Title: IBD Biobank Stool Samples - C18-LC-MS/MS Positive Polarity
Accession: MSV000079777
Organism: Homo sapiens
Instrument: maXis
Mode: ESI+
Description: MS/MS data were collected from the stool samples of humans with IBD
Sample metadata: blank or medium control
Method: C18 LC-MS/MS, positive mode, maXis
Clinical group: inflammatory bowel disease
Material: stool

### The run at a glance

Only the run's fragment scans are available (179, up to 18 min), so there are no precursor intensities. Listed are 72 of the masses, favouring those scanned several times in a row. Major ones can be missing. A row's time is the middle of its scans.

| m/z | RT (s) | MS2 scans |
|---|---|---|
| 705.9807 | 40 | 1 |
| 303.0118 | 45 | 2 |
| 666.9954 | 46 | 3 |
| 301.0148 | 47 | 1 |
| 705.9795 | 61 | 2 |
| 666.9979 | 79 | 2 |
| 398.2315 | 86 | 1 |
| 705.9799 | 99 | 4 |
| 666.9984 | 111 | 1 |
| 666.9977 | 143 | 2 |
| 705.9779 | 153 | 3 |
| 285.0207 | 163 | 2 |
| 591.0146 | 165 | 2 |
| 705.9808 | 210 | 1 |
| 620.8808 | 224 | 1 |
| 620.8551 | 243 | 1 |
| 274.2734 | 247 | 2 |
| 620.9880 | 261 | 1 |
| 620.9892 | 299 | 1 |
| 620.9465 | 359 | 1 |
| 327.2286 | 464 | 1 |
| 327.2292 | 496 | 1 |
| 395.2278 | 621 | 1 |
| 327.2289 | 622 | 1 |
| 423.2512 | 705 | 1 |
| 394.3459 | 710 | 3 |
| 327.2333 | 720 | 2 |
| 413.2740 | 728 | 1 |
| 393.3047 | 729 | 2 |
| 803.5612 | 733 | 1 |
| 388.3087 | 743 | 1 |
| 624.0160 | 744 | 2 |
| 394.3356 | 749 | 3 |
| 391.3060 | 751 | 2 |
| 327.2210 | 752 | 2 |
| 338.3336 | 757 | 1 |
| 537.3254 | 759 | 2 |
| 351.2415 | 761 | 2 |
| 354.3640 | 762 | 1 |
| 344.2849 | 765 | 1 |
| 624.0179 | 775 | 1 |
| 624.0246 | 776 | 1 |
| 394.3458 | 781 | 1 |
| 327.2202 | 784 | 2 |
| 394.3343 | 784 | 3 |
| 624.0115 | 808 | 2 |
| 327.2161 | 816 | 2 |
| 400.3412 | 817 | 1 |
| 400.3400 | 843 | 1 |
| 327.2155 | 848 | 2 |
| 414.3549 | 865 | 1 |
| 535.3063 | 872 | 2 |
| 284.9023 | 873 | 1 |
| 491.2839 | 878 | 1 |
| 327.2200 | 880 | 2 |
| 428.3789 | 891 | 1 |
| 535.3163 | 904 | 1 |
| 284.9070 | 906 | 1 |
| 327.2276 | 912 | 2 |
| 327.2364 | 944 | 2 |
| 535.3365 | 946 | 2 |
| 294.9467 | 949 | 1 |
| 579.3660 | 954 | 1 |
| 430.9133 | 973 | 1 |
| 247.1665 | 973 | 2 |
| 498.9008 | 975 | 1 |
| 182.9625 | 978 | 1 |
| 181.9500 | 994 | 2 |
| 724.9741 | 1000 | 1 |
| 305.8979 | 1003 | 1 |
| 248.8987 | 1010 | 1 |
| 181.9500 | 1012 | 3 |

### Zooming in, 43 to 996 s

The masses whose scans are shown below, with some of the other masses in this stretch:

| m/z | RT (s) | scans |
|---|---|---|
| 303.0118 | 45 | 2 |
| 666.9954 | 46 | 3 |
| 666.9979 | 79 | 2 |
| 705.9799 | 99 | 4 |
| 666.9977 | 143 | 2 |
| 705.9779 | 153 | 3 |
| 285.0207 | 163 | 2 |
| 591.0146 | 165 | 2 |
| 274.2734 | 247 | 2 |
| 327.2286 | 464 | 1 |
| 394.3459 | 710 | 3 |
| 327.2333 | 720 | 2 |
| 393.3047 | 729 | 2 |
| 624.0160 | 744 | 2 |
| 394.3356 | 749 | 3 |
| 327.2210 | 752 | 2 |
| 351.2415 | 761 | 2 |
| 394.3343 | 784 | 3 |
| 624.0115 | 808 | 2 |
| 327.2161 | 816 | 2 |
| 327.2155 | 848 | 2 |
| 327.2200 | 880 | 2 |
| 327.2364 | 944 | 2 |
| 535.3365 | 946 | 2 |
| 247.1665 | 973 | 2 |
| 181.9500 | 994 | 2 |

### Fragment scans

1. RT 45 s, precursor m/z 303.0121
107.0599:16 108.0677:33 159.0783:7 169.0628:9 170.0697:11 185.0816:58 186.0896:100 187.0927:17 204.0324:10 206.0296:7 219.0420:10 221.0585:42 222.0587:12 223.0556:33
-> Mass differences fit SO3 to 223.0556.

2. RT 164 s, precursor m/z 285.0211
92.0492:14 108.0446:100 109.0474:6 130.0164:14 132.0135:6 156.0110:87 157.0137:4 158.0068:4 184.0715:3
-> [M+H]+ of C10H9ClN4O2S: Sulfachloropyridazine, Nc1ccc(S(=O)(=O)Nc2ccc(Cl)nn2)cc1, or an isomer much like it. (p = 0.94). Likely class: Benzene and substituted derivatives.
Fragment ions: m/z 156.0110 C6H6NO2S+; m/z 130.0164 C4H5ClN3+; m/z 108.0446 C6H6NO+; m/z 92.0492 C6H6N+
Chance of each structure for C10H9ClN4O2S [M+H]+: 50% Sulfachloropyridazine, Nc1ccc(S(=O)(=O)Nc2ccc(Cl)nn2)cc1; 4% Sulfaclozine, Nc1ccc(S(=O)(=O)Nc2cncc(Cl)n2)cc1; 46% something else

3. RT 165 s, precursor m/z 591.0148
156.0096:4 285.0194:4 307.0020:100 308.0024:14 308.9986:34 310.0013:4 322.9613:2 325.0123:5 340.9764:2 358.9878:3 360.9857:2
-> Appears at about the same time as scan 2, and together they fit one molecule, C10H9ClN4O2S, as [M+H]+ there and [2M+Na]+ here. The ion is then C20H18Cl2N8NaO4S2+.

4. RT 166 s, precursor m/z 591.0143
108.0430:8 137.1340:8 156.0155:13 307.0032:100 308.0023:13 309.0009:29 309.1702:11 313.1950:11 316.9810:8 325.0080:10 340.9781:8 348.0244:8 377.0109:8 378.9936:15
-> Comes out with scan 2, and the two masses fit one molecule, C10H9ClN4O2S, as [M+H]+ there and [2M+Na]+ here. The ion is then C20H18Cl2N8NaO4S2+.

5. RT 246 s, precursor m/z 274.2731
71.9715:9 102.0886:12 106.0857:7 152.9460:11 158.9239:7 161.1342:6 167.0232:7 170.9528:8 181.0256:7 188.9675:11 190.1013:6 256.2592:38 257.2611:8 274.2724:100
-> Tentative composition C16H36NO2+.

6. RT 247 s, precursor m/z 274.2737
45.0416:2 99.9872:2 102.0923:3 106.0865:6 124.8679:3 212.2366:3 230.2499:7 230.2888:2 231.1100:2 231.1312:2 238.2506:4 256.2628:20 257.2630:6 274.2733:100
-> C16H36NO2+; most likely C16H35NO2 as [M+H]+. No structure assigned. (p = 0.78).
Fragment ions: m/z 274.2733 C16H36NO2+ precursor; m/z 256.2628 C16H34NO+; m/z 238.2506 C16H32N+; m/z 212.2366 C14H30N+; m/z 106.0865 C4H12NO2+

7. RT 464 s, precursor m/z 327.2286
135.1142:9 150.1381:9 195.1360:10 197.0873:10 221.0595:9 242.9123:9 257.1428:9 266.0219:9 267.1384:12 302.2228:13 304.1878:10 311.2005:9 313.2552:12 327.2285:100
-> Tentative composition C20H32NaO2+.

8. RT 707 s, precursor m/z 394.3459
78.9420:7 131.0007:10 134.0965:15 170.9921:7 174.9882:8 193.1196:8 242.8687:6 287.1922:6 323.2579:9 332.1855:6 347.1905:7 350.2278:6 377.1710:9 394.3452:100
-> Tentative composition C28H44N+. This spectrum alone may not be enough to confirm it.

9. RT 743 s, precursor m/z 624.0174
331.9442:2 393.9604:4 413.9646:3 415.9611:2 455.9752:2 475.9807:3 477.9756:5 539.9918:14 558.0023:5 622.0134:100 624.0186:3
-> Likely inorganic or metal-containing ion. (p = 0.80)

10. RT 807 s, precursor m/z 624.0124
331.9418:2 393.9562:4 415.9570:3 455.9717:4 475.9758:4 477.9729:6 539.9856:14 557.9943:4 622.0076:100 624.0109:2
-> Likely inorganic or metal-containing ion. (p = 0.80)

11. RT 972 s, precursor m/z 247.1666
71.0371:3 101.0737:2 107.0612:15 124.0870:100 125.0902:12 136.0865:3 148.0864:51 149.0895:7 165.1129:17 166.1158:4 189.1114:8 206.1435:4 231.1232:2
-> Tentative composition C12H19N6+. (p = 0.74).
Fragment ions: m/z 189.1114 C10H13N4+; m/z 165.1129 C8H13N4+; m/z 148.0864 C8H10N3+; m/z 124.0870 C6H10N3+; m/z 107.0612 C6H7N2+

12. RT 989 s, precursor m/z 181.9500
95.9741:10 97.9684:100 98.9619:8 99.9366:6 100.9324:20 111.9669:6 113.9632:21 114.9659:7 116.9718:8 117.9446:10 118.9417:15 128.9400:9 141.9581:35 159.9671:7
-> Likely inorganic or metal-containing ion. (p = 0.80)

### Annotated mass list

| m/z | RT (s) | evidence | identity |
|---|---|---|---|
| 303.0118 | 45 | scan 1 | unknown |
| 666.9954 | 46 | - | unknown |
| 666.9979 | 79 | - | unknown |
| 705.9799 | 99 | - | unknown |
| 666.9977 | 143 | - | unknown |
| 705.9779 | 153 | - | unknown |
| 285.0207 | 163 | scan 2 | Sulfachloropyridazine or an isomer, C10H9ClN4O2S [M+H]+, often an added standard |
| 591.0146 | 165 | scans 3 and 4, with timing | probably [2M+Na]+ of the molecule that gives 285.0207 (Sulfachloropyridazine or an isomer), often an added standard |
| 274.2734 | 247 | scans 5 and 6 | probably C16H35NO2 [M+H]+ |
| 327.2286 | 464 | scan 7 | tentatively C20H32NaO2+ |
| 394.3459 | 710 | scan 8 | tentatively C28H44N+ |
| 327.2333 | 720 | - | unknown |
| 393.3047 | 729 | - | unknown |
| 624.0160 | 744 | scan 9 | probably an inorganic or metal-containing ion |
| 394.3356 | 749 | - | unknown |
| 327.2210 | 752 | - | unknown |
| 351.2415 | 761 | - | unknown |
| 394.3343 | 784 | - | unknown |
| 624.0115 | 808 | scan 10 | probably an inorganic or metal-containing ion |
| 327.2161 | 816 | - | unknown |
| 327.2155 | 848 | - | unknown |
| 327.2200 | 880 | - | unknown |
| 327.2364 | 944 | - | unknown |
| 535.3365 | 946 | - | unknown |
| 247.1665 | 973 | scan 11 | tentatively C12H19N6+ |
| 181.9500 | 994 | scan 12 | probably an inorganic or metal-containing ion |

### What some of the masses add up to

- At 163 s, 2 masses probably come from one molecule, Sulfachloropyridazine or an isomer (C10H9ClN4O2S), often an added standard: 285.0207 [M+H]+ and 591.0146 [2M+Na]+.